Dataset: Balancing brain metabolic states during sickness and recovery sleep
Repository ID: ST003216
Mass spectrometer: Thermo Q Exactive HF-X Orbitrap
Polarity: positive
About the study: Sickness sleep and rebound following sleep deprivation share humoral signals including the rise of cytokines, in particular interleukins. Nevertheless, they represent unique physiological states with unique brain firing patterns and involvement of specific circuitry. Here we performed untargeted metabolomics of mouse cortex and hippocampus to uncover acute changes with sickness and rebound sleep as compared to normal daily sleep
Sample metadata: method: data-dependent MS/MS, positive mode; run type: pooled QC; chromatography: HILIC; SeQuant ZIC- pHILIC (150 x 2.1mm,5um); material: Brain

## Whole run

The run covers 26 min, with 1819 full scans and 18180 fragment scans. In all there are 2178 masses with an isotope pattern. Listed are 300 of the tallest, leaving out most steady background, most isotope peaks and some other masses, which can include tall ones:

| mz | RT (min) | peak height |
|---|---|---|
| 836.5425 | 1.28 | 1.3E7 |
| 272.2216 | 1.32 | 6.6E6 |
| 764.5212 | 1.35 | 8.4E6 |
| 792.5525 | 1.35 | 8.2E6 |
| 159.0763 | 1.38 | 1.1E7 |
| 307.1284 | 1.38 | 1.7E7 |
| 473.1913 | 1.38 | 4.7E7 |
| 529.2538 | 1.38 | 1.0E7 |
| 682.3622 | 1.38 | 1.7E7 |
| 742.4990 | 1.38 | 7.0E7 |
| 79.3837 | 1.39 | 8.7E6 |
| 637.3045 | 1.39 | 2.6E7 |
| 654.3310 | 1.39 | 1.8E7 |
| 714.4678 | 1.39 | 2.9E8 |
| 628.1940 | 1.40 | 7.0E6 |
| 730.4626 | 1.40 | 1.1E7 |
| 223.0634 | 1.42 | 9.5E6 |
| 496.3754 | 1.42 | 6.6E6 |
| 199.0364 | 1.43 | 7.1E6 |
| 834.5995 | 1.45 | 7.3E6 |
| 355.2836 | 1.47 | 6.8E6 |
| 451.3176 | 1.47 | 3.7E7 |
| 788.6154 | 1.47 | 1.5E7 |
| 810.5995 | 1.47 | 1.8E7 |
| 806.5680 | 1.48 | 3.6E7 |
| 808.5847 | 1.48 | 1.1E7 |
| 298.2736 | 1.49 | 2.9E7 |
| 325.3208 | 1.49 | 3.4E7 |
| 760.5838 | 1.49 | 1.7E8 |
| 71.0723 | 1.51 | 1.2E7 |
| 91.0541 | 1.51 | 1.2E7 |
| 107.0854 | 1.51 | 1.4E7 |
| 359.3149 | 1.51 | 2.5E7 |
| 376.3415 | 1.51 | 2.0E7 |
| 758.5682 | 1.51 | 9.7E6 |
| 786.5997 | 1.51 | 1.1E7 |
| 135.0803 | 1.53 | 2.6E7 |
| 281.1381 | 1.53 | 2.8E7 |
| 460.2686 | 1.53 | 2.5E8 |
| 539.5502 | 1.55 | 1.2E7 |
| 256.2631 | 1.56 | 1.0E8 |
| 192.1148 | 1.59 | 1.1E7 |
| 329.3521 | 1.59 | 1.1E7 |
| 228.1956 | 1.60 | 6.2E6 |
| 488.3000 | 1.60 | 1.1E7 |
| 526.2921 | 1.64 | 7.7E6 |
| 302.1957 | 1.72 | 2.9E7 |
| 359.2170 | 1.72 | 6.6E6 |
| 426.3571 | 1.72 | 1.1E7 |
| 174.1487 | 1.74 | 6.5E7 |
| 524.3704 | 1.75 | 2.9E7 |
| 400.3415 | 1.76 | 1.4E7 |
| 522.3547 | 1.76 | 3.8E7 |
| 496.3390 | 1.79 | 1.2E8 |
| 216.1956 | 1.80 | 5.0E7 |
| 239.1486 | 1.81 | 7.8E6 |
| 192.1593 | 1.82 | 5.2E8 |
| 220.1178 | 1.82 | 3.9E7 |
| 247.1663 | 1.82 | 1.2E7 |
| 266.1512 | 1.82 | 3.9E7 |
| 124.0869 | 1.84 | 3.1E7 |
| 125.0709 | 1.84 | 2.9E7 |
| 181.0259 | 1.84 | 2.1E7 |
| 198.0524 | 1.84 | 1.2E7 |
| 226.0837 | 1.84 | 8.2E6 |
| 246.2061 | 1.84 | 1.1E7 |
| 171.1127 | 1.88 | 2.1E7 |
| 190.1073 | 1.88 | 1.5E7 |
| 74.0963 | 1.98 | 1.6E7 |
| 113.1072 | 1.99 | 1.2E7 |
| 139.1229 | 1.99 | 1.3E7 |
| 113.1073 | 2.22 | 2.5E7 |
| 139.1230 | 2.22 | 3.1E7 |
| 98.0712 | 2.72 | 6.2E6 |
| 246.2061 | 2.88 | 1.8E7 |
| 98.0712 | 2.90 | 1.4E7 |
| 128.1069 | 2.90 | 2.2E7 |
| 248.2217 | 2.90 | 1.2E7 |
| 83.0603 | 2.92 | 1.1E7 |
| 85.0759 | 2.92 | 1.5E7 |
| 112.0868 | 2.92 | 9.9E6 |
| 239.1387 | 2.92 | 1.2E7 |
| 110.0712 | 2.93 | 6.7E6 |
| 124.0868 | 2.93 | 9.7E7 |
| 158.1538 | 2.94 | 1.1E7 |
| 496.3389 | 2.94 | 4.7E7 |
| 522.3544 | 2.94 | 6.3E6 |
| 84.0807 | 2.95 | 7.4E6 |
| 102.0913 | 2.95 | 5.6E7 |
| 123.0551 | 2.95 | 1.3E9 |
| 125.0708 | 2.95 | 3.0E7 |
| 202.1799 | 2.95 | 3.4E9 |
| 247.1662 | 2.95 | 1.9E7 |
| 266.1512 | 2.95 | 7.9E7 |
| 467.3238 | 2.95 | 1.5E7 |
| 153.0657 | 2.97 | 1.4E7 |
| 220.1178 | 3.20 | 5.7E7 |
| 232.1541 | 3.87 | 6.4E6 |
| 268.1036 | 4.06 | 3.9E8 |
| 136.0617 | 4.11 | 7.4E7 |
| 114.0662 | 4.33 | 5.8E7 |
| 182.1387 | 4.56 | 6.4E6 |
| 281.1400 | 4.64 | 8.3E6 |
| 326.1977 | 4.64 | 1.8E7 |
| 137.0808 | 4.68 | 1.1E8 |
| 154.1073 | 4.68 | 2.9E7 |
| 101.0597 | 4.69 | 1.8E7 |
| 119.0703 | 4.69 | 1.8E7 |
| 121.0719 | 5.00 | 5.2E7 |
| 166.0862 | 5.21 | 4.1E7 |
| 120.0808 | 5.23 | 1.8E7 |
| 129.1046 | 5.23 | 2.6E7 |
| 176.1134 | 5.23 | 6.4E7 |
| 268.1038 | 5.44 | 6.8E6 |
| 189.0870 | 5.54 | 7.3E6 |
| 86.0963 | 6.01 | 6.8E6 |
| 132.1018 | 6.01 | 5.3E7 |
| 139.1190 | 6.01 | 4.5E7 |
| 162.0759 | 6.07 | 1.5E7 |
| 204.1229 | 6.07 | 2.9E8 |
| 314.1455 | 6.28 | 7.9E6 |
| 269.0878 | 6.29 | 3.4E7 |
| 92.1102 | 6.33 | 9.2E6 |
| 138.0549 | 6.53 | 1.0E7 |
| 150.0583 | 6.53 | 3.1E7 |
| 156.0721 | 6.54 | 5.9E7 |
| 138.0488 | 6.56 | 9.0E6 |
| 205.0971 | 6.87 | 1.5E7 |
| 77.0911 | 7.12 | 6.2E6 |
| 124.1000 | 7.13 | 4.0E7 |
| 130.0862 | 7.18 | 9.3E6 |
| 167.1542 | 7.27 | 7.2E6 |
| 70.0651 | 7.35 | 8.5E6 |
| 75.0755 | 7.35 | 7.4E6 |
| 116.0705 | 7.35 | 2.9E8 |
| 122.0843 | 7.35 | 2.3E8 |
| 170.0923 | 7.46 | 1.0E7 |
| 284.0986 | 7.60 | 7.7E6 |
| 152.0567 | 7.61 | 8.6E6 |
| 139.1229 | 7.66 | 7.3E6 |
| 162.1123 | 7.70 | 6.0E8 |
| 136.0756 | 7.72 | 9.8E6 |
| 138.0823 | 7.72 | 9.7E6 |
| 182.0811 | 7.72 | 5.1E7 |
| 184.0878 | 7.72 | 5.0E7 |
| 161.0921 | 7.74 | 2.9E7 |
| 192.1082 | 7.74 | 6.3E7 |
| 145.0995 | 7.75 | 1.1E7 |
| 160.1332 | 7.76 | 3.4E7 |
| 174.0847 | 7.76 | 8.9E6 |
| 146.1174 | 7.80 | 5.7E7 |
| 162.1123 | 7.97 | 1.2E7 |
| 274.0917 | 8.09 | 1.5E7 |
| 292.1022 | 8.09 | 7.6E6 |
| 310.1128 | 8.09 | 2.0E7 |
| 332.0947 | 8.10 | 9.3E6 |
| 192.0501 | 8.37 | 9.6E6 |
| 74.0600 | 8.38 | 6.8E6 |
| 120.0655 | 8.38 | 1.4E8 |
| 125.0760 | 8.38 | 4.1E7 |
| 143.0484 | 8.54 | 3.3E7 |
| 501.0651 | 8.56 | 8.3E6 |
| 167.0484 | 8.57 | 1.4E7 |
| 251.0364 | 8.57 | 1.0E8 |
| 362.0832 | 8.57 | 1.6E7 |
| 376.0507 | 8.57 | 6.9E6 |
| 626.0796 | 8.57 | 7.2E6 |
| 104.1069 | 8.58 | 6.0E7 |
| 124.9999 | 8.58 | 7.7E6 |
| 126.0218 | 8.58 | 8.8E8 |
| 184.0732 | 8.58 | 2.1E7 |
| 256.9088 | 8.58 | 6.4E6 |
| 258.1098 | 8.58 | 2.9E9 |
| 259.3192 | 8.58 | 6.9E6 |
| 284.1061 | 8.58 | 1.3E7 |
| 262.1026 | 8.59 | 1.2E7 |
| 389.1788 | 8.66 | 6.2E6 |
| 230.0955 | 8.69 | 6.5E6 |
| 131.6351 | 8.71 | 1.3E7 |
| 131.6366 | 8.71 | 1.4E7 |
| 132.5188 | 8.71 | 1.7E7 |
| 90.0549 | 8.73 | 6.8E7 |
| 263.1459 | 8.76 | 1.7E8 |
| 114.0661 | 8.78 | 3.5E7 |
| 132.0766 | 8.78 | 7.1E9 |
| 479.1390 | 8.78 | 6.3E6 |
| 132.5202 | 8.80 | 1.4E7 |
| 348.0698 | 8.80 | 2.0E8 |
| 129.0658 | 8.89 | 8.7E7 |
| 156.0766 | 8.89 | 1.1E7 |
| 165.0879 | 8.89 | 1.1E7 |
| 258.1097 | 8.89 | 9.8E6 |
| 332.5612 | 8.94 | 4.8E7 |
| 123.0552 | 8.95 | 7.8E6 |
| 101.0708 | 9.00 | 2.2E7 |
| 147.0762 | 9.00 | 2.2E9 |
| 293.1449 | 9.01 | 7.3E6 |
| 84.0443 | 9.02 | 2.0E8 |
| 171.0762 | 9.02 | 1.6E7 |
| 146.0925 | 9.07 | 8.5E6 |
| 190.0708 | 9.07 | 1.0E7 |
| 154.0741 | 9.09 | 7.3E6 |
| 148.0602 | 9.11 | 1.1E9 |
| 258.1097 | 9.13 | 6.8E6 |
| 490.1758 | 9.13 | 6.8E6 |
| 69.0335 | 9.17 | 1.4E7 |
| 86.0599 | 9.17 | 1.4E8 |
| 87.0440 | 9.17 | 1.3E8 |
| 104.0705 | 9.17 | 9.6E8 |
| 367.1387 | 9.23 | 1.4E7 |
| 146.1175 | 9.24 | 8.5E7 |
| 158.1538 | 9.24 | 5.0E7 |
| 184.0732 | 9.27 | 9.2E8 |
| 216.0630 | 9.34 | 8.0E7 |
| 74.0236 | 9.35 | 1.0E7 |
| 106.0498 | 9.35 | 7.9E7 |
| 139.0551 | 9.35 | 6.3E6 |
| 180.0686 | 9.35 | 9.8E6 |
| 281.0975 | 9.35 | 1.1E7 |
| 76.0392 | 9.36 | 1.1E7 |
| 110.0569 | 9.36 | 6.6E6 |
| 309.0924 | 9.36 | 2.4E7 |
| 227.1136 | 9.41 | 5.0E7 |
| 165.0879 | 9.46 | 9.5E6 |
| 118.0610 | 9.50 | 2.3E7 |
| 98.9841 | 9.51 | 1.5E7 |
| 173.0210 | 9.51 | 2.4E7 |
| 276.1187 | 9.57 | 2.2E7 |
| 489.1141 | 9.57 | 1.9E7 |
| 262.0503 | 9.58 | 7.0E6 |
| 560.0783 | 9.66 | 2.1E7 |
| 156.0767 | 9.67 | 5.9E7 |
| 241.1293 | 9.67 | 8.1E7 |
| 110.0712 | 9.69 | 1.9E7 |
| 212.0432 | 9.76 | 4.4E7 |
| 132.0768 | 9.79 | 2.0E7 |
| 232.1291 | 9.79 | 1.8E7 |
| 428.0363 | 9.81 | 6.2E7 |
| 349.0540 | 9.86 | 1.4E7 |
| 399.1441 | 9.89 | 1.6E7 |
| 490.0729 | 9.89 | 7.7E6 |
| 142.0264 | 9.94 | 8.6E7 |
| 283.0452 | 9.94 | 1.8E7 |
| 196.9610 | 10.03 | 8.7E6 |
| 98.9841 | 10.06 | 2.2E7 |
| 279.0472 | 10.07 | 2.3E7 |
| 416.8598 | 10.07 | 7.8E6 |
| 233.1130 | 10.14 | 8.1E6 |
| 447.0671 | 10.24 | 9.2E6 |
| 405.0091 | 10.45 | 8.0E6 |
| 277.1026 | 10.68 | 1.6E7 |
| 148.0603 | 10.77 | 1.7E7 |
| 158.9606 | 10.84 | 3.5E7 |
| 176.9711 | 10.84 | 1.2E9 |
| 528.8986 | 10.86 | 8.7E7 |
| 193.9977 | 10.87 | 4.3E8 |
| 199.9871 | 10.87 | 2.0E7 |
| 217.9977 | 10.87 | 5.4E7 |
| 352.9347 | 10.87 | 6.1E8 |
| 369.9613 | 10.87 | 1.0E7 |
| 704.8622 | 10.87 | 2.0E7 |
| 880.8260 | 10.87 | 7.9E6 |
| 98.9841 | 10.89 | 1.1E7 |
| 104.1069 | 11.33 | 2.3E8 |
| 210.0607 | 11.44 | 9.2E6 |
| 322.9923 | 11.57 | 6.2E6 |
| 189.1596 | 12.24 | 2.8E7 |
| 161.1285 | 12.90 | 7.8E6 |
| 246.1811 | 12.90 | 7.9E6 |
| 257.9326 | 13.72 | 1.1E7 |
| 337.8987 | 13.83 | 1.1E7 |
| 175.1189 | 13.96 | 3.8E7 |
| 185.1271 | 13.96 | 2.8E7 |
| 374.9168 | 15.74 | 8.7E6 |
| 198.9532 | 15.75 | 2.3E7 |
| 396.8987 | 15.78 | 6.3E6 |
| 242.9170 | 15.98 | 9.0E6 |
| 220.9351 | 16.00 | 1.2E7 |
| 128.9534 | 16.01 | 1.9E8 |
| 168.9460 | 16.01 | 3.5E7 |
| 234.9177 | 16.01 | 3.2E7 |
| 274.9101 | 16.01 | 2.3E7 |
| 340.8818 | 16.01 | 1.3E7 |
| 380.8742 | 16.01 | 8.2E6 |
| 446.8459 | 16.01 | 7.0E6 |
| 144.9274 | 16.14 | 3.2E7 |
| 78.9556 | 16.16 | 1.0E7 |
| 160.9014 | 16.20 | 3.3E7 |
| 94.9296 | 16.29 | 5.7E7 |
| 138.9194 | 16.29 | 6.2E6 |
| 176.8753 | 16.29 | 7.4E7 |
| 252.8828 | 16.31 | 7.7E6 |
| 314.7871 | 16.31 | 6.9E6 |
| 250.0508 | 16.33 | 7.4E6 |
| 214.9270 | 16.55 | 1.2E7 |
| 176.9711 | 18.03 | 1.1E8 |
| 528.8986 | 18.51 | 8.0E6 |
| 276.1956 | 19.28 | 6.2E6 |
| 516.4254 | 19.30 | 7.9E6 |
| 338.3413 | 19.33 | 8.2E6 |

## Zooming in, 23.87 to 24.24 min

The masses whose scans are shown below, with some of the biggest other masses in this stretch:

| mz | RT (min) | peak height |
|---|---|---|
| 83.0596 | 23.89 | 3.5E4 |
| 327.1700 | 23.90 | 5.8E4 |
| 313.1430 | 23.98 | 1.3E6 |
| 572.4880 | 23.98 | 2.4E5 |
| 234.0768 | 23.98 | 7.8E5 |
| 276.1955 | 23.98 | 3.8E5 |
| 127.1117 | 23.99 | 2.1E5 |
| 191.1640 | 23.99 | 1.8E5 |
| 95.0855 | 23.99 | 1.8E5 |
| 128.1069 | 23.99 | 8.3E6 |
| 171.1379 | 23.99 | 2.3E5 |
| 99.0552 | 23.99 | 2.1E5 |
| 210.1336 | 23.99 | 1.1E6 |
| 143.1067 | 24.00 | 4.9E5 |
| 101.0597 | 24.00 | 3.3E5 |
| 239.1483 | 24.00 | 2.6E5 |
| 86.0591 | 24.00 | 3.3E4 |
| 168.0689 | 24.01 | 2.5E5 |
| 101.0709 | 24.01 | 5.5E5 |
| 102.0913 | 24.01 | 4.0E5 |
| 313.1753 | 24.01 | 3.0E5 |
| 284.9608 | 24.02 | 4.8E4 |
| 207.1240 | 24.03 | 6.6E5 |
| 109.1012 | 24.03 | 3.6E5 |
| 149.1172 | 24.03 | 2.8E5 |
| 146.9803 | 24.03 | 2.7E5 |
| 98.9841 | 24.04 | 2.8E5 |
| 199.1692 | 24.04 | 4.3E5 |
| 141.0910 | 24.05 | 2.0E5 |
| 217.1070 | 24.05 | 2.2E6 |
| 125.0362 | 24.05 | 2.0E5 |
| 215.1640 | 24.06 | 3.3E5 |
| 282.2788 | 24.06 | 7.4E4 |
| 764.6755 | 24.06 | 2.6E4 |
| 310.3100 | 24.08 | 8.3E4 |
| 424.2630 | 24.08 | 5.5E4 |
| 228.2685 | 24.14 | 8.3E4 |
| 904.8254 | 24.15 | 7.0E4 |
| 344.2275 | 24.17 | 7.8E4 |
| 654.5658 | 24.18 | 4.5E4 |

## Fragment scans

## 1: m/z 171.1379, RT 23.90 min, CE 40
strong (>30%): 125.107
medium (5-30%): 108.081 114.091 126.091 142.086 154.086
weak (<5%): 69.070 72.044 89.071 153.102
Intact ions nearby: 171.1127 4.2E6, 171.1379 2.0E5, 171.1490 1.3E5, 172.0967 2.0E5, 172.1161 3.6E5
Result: Tentative composition C10H19O2+. The spectrum may be mixed.

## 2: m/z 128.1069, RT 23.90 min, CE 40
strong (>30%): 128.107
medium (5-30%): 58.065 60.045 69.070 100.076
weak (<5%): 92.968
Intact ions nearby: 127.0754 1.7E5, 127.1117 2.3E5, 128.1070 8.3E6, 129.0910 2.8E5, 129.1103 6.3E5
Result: Ion formula C7H14NO+; adduct and structure open. (p = 1.00).
Peaks: 128.107 precursor; 100.076 C5H10NO+ (loss of C2H4); 69.070 C5H9+ (loss of C2H5NO); 60.045 C2H6NO+ (loss of C5H8); 58.065 C3H8N+ (loss of C4H6O)

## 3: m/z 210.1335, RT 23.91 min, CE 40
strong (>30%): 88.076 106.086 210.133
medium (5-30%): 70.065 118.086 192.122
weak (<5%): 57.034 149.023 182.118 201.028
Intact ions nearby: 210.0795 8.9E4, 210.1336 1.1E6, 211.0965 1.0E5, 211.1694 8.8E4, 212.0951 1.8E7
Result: Ion formula C8H20NO5+; adduct and structure open. (p = 1.00). Class: Organonitrogen compounds.
Peaks: 210.133 precursor; 192.122 C8H18NO4+ (loss of H2O); 118.086 C5H12NO2+ (loss of C3H8O3); 106.086 C4H12NO2+ (loss of C4H8O3); 88.076 C4H10NO+ (loss of C4H10O4); 70.065 C4H8N+; 57.034 C3H5O+

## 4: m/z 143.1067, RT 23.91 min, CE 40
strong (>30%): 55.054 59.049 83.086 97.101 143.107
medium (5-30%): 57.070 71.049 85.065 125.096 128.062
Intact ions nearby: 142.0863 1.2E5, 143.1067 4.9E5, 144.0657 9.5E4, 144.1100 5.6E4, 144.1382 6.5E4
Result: C8H15O2+; most likely C8H14O2 as [M+H]+. No structure assigned. (p = 0.75).
Peaks: 143.107 precursor; 125.096 C8H13O+ (loss of H2O); 97.101 C7H13+ (loss of CH2O2); 85.065 C5H9O+ (loss of C3H6O); 83.086 C6H11+ (loss of C2H4O2); 71.049 C4H7O+ (loss of C4H8O); 59.049 C3H7O+ (loss of C5H8O); 57.070 C4H9+ (loss of C4H6O2); 55.054 C4H7+ (loss of C4H8O2)

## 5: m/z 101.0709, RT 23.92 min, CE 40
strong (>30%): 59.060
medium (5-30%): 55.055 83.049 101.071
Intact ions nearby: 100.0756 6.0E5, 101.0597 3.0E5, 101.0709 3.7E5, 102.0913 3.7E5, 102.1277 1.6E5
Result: C4H9N2O+; most likely C4H8N2O as [M+H]+. No structure assigned. (p = 0.98).
Peaks: 101.071 precursor; 59.060 C2H7N2+ (loss of C2H2O)

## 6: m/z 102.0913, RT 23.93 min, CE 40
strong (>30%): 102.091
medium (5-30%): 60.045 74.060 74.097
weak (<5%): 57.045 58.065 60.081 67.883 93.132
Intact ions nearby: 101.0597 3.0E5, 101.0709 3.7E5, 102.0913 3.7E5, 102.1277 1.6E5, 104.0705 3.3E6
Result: Ion formula C5H12NO+; adduct and structure open. (p = 1.00). Class: Carboxylic acids and derivatives.
Peaks: 102.091 precursor; 74.097 C4H12N+ (loss of CO); 74.060 C3H8NO+ (loss of C2H4); 60.081 C3H10N+ (loss of C2H2O); 60.045 C2H6NO+ (loss of C3H6); 58.065 C3H8N+ (loss of C2H4O)

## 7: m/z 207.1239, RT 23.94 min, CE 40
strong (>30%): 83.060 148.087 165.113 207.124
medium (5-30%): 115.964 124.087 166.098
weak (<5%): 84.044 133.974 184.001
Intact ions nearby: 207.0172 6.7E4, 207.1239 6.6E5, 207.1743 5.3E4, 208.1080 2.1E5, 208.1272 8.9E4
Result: Ion formula C10H15N4O+; adduct and structure open. (p = 0.95).
Peaks: 207.124 precursor; 166.098 C8H12N3O+ (loss of C2H3N); 165.113 C8H13N4+ (loss of C2H2O); 148.087 C8H10N3+ (loss of C2H5NO); 124.087 C6H10N3+ (loss of C4H5NO); 84.044 C4H6NO+ (loss of C6H9N3); 83.060 C4H7N2+ (loss of C6H8N2O)

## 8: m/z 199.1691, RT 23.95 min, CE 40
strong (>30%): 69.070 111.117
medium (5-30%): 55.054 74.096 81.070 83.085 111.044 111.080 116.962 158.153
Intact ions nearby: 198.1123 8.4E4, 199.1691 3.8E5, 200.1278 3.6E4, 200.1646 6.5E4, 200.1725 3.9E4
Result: Ion formula C12H23O2+; adduct and structure open. (p = 1.00).
Peaks: 111.117 C8H15+ (loss of C4H8O2); 111.080 C7H11O+ (loss of C5H12O); 83.085 C6H11+ (loss of C6H12O2); 81.070 C6H9+ (loss of C6H14O2); 69.070 C5H9+ (loss of C7H14O2); 55.054 C4H7+ (loss of C8H16O2)

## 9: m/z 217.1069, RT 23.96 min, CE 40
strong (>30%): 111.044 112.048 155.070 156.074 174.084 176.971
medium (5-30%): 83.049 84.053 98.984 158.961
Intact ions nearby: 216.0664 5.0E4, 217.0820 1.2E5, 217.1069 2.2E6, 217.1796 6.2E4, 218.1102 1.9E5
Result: Ion formula C10H17O5+; adduct and structure open. Another ion of the same compound would help confirm this. Much of the strong signal is not assigned to this ion.

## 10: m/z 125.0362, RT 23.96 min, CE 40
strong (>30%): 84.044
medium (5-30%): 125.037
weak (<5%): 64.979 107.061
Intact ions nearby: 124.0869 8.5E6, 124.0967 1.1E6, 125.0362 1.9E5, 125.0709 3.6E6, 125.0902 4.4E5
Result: Tentative composition C5H10KO+. Another ion of the same compound would help confirm this. The spectrum may be mixed.

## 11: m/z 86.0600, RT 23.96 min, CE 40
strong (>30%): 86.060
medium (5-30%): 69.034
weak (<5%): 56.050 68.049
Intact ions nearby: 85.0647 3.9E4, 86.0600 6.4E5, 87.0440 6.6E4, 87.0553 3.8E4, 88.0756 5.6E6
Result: Ion formula C4H8NO+; adduct and structure open. May be an in-source fragment. (p = 1.00).
Peaks: 86.060 precursor; 69.034 C4H5O+ (loss of NH3); 68.049 C4H6N+ (loss of H2O); 56.050 C3H6N+ (loss of CH2O)

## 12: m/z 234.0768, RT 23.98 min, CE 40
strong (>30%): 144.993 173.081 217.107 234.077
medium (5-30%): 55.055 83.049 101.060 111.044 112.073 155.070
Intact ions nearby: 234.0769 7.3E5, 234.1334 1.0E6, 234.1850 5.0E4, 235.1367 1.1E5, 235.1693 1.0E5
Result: Tentative composition C7H17NNaO4S+. The spectrum may be mixed.

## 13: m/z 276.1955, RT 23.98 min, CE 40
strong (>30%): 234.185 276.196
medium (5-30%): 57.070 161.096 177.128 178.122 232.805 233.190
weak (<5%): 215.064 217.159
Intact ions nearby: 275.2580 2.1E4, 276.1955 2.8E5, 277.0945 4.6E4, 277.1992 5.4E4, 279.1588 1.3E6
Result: Ion formula C17H26NO2+; adduct and structure open. (p = 0.93).
Peaks: 276.196 precursor; 234.185 C15H24NO+ (loss of C2H2O); 233.190 C16H25O+ (loss of HNCO); 217.159 C15H21O+ (loss of C2H5NO); 178.122 C11H16NO+ (loss of C6H10O); 177.128 C12H17O+ (loss of C5H9NO); 161.096 C11H13O+ (loss of C6H13NO); 57.070 C4H9+

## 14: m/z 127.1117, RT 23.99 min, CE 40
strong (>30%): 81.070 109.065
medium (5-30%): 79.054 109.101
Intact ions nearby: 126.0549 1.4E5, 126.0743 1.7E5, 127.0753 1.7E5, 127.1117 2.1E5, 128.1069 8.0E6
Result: Ion formula C8H15O+; adduct and structure open. May be an in-source fragment. (p = 1.00).
Peaks: 109.101 C8H13+ (loss of H2O); 81.070 C6H9+ (loss of C2H6O); 79.054 C6H7+

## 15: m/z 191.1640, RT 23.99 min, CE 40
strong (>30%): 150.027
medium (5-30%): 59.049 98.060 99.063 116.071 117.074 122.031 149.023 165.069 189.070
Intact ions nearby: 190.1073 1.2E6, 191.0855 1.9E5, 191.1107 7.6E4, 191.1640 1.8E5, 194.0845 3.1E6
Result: Tentative composition C10H23O3+. The call may need more than this one scan. The spectrum may be mixed.

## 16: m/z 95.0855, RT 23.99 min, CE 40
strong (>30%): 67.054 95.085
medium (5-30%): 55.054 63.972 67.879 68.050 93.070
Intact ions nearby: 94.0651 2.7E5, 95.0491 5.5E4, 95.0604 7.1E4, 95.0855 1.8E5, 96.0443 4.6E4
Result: Ion formula C7H11+; adduct and structure open. (p = 0.99).
Peaks: 95.085 precursor; 67.054 C5H7+ (loss of C2H4); 55.054 C4H7+ (loss of C3H4)

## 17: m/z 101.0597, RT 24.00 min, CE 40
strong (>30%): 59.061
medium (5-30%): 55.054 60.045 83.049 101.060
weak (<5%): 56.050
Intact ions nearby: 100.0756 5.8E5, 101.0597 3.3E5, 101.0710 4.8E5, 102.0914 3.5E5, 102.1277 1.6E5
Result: Ion formula C5H9O2+; adduct and structure open. Much of the strong signal is not assigned to this ion. The spectrum may be mixed.

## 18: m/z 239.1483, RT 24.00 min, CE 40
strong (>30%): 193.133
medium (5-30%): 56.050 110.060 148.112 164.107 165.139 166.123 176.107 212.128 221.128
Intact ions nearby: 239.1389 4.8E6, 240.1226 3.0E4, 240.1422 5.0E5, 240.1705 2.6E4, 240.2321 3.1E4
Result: Small ions: 165.139 C10H17N2+, 164.107 C10H14NO+, 110.060 C6H8NO+, 56.050 C3H6N+. Formula: undetermined. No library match. The spectrum may be mixed.

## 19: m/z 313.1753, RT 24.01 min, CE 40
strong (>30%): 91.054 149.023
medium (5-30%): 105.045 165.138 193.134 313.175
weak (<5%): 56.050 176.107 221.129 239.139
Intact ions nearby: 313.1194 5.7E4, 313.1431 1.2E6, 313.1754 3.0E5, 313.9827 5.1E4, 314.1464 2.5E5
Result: Ranked ion formulas (unconfirmed): C15H25N2O5+, score 0.95. Top candidate: [M+H]+ of C15H24N2O5. If C15H25N2O5+: fragment formulas: 193.134 C11H17N2O+, 165.138 C10H17N2+, 149.023 C8H5O3+, 105.045 C6H5N2+, 91.054 C7H7+. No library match. The spectrum may be mixed.

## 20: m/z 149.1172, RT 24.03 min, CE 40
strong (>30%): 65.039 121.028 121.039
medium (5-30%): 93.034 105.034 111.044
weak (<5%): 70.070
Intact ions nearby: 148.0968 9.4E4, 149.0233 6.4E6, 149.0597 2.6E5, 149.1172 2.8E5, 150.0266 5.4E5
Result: Tentative composition C7H17O3+. The spectrum may be mixed.

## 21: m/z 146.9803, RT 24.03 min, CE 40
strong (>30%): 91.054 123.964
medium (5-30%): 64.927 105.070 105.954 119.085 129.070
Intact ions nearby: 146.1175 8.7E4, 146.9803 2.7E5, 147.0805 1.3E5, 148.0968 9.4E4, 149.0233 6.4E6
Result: Likely inorganic or metal-containing ion. A better scan would help confirm this. (p = 0.78) The spectrum may be mixed.

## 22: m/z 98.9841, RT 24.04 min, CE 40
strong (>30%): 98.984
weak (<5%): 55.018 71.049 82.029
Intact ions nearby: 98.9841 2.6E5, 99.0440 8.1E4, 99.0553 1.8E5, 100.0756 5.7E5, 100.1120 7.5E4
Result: Tentative composition C2H4KO2+. May be an in-source fragment. The spectrum may be mixed.

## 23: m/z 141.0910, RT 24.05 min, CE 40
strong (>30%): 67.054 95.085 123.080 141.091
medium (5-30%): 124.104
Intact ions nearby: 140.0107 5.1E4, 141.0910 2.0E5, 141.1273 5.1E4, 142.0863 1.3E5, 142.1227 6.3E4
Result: C8H13O2+; most likely C8H12O2 as [M+H]+. No structure assigned. (p = 0.74).
Peaks: 141.091 precursor; 123.080 C8H11O+ (loss of H2O); 95.085 C7H11+ (loss of CH2O2); 67.054 C5H7+ (loss of C3H6O2)

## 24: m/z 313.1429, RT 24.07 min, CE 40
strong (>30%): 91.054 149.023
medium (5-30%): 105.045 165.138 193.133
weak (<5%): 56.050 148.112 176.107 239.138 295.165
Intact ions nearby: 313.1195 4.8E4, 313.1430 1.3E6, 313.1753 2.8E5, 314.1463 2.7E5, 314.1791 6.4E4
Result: Small ions: 165.138 C10H17N2+, 105.045 C6H5N2+, 91.054 C7H7+. Formula: undetermined. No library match.

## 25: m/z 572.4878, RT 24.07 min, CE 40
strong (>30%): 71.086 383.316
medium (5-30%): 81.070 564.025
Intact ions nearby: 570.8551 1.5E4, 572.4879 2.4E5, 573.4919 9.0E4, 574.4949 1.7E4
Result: Tentative composition C33H66NO6+.
Peaks: 383.316 C23H43O4+ (loss of C10H23NO2); 81.070 C6H9+; 71.086 C5H11+

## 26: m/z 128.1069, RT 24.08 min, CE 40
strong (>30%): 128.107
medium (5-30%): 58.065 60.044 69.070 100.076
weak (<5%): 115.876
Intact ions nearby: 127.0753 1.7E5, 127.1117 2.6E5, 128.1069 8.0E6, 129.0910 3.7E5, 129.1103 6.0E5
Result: Ion formula C7H14NO+; adduct and structure open. (p = 1.00).
Peaks: 128.107 precursor; 100.076 C5H10NO+ (loss of C2H4); 69.070 C5H9+ (loss of C2H5NO); 60.044 C2H6NO+ (loss of C5H8); 58.065 C3H8N+ (loss of C4H6O)

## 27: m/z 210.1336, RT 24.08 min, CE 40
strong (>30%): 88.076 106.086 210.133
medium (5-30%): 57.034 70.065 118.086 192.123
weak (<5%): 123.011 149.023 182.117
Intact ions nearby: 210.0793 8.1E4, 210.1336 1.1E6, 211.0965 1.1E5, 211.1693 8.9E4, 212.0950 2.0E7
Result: Ion formula C8H20NO5+; adduct and structure open. (p = 1.00). Class: Organonitrogen compounds.
Peaks: 210.133 precursor; 192.123 C8H18NO4+ (loss of H2O); 118.086 C5H12NO2+ (loss of C3H8O3); 106.086 C4H12NO2+ (loss of C4H8O3); 88.076 C4H10NO+ (loss of C4H10O4); 70.065 C4H8N+; 57.034 C3H5O+

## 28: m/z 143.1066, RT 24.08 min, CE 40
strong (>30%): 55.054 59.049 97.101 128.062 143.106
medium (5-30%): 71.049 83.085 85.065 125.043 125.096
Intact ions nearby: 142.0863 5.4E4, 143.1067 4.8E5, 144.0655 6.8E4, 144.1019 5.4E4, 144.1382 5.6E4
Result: C8H15O2+; most likely C8H14O2 as [M+H]+. No structure assigned. (p = 0.74).
Peaks: 143.106 precursor; 125.096 C8H13O+ (loss of H2O); 97.101 C7H13+ (loss of CH2O2); 85.065 C5H9O+ (loss of C3H6O); 83.085 C6H11+ (loss of C2H4O2); 71.049 C4H7O+ (loss of C4H8O); 59.049 C3H7O+ (loss of C5H8O); 55.054 C4H7+ (loss of C4H8O2)

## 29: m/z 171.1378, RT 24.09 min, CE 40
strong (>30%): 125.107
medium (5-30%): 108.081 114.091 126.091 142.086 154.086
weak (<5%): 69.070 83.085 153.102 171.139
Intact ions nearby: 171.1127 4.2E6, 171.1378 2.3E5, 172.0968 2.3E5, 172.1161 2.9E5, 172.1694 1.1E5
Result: Tentative composition C10H19O2+. The spectrum may be mixed.

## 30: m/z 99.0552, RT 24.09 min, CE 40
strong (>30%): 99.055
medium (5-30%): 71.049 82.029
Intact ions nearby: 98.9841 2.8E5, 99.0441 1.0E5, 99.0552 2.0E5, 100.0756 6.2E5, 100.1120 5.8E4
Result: C4H7N2O+; most likely C4H6N2O as [M+H]+. No structure assigned. (p = 0.92).
Peaks: 99.055 precursor; 82.029 C4H4NO+ (loss of NH3)

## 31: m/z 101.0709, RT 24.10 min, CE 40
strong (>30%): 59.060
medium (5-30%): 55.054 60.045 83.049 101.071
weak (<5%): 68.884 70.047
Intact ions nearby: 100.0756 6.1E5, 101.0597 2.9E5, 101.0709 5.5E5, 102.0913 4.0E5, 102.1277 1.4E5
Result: C4H9N2O+; most likely C4H8N2O as [M+H]+. No structure assigned. (p = 0.96).
Peaks: 101.071 precursor; 60.045 C2H6NO+ (loss of C2H3N); 59.060 C2H7N2+ (loss of C2H2O)

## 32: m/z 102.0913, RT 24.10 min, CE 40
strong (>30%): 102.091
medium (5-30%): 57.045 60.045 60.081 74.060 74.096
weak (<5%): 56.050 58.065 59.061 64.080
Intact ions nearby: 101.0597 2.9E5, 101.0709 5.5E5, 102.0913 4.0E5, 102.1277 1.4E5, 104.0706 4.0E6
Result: Ion formula C5H12NO+; adduct and structure open. (p = 1.00). Class: Carboxylic acids and derivatives.
Peaks: 102.091 precursor; 74.096 C4H12N+ (loss of CO); 74.060 C3H8NO+ (loss of C2H4); 60.081 C3H10N+ (loss of C2H2O); 60.045 C2H6NO+ (loss of C3H6); 58.065 C3H8N+ (loss of C2H4O); 56.050 C3H6N+ (loss of C2H6O)

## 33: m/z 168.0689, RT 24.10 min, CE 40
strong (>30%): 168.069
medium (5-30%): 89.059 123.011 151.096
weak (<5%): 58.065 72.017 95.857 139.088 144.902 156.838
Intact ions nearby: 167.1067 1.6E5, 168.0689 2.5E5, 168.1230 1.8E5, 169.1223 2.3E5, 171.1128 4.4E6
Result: C5H14NO3S+; most likely C5H13NO3S as [M+H]+. No structure assigned. A better scan would help confirm this. (p = 0.80) The spectrum may be mixed.
Peaks: 168.069 precursor; 123.011 C3H7O3S+ (loss of C2H7N); 89.059 C4H9O2+ (loss of CH5NOS); 58.065 C3H8N+ (loss of C2H6O3S)
Chance of each structure for C5H13NO3S [M+H]+: 3-(dimethylamino)propane-1-sulfonic acid, CN(C)CCCS(=O)(=O)O (39%); 3-(ethylamino)propane-1-sulfonic acid, CCNCCCS(=O)(=O)O (3%); none of these (58%)

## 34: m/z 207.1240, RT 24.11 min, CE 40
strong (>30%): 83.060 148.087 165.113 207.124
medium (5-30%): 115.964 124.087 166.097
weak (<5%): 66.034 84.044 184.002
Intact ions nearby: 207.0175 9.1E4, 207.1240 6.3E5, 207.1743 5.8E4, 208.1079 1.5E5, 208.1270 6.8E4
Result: Ion formula C10H15N4O+; adduct and structure open. (p = 0.95).
Peaks: 207.124 precursor; 166.097 C8H12N3O+ (loss of C2H3N); 165.113 C8H13N4+ (loss of C2H2O); 148.087 C8H10N3+ (loss of C2H5NO); 124.087 C6H10N3+ (loss of C4H5NO); 83.060 C4H7N2+ (loss of C6H8N2O); 66.034 C4H4N+ (loss of C6H11N3O)

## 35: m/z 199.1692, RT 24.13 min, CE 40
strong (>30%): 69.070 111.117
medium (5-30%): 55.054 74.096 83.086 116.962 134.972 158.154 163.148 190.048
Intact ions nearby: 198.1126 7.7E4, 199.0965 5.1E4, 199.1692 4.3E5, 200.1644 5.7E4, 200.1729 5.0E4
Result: Ion formula C12H23O2+; adduct and structure open. (p = 1.00).
Peaks: 163.148 C12H19+ (loss of 2 H2O); 111.117 C8H15+ (loss of C4H8O2); 83.086 C6H11+ (loss of C6H12O2); 69.070 C5H9+ (loss of C7H14O2); 55.054 C4H7+ (loss of C8H16O2)

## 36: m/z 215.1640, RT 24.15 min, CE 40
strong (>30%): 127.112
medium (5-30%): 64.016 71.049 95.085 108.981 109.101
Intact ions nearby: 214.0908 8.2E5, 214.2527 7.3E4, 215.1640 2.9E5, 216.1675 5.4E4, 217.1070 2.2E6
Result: C12H23O3+; most likely C12H22O3 as [M+H]+. No structure assigned. (p = 0.72).
Peaks: 127.112 C8H15O+ (loss of C4H8O2); 109.101 C8H13+ (loss of C4H10O3); 95.085 C7H11+ (loss of C5H12O3); 71.049 C4H7O+ (loss of C8H16O2)

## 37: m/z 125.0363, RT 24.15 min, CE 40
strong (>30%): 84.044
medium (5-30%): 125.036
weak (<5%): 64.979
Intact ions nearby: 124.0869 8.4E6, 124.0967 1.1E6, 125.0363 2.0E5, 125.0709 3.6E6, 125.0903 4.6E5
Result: Tentative composition C5H10KO+. Another ion of the same compound would help confirm this. The spectrum may be mixed.

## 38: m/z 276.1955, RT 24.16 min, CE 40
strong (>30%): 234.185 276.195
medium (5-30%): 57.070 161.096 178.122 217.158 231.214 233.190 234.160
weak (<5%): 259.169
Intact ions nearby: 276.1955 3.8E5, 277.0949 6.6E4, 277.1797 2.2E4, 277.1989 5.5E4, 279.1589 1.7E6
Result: Ion formula C17H26NO2+; adduct and structure open. (p = 0.93).
Peaks: 276.195 precursor; 259.169 C17H23O2+ (loss of NH3); 234.185 C15H24NO+ (loss of C2H2O); 233.190 C16H25O+ (loss of HNCO); 217.158 C15H21O+ (loss of C2H5NO); 178.122 C11H16NO+ (loss of C6H10O); 161.096 C11H13O+ (loss of C6H13NO); 57.070 C4H9+
Chance of each structure for C17H25NO2 [M+H]+: CC(C)(C)c1cc(C2CC(=O)N2)cc(C(C)(C)C)c1O (in silico) (10%); 3-(3,5-ditert-butyl-2-hydroxyphenyl)prop-2-enamide, CC(C)(C)c1cc(C=CC(N)=O)c(O)c(C(C)(C)C)c1 (3%); none of these (87%)

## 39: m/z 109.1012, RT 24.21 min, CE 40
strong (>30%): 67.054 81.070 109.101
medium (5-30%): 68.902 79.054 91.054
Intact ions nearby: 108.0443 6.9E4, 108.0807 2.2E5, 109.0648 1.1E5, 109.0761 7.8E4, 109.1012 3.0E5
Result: Ion formula C8H13+; adduct and structure open. May be an in-source fragment. (p = 1.00).
Peaks: 109.101 precursor; 81.070 C6H9+ (loss of C2H4); 79.054 C6H7+ (loss of C2H6); 67.054 C5H7+ (loss of C3H6)

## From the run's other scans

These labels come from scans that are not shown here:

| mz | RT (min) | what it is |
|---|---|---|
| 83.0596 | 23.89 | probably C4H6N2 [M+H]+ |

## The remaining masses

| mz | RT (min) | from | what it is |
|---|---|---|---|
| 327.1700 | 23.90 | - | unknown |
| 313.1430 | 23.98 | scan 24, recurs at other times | unknown (perhaps background, or a peak's tail) |
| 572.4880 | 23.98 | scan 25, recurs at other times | tentatively C33H66NO6+ (perhaps background, or a peak's tail) |
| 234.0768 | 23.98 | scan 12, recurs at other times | tentatively C7H17NNaO4S+ (the spectrum may be mixed) (perhaps background, or a peak's tail) |
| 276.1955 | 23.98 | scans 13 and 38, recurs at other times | C17H26NO2+ (perhaps background, or a peak's tail) |
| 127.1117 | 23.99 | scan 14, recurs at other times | C8H15O+ (perhaps background, or a peak's tail) |
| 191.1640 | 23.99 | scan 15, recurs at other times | tentatively C10H23O3+ (the spectrum may be mixed) (perhaps background, or a peak's tail) |
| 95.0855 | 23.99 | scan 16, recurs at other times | C7H11+ (perhaps background, or a peak's tail) |
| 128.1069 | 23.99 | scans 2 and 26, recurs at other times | C7H14NO+ (perhaps background, or a peak's tail) |
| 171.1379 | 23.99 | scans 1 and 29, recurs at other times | tentatively C10H19O2+ (the spectrum may be mixed) (perhaps background, or a peak's tail) |
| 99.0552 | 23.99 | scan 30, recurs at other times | probably C4H6N2O [M+H]+ (perhaps background, or a peak's tail) |
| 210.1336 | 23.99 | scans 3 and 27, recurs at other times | C8H20NO5+ (perhaps background, or a peak's tail) |
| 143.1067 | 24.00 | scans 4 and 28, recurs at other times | probably C8H14O2 [M+H]+ (perhaps background, or a peak's tail) |
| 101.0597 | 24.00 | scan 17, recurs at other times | probably C5H9O2+ (the spectrum may be mixed) (perhaps background, or a peak's tail) |
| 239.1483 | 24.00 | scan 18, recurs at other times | unknown (perhaps background, or a peak's tail) |
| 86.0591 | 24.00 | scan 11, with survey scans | probably an isotope peak of 84.0637, and not the ion that its scan alone suggests |
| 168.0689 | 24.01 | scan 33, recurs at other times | probably C5H13NO3S [M+H]+ (the spectrum may be mixed) (perhaps background, or a peak's tail) |
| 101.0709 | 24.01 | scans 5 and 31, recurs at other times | probably C4H8N2O [M+H]+ (perhaps background, or a peak's tail) |
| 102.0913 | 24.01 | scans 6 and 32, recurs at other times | C5H12NO+ (perhaps background, or a peak's tail) |
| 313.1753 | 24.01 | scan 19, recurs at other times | unknown (perhaps background, or a peak's tail) |
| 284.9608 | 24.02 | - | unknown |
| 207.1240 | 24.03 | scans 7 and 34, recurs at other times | C10H15N4O+ (perhaps background, or a peak's tail) |
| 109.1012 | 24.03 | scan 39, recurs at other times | C8H13+ (perhaps background, or a peak's tail) |
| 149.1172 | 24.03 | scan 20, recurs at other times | tentatively C7H17O3+ (the spectrum may be mixed) (perhaps background, or a peak's tail) |
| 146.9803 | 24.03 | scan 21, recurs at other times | probably an inorganic or metal-containing ion (perhaps background, or a peak's tail) |
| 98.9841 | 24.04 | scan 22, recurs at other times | tentatively C2H4KO2+ (the spectrum may be mixed) (perhaps background, or a peak's tail) |
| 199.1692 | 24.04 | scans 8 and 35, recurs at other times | C12H23O2+ (perhaps background, or a peak's tail) |
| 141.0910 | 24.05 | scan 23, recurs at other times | probably C8H12O2 [M+H]+ (perhaps background, or a peak's tail) |
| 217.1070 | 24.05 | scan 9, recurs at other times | probably C10H17O5+ (the spectrum may be mixed) (perhaps background, or a peak's tail) |
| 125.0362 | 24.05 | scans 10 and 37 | tentatively C5H10KO+ (the spectrum may be mixed) |
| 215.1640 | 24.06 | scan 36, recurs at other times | probably C12H22O3 [M+H]+ (perhaps background, or a peak's tail) |
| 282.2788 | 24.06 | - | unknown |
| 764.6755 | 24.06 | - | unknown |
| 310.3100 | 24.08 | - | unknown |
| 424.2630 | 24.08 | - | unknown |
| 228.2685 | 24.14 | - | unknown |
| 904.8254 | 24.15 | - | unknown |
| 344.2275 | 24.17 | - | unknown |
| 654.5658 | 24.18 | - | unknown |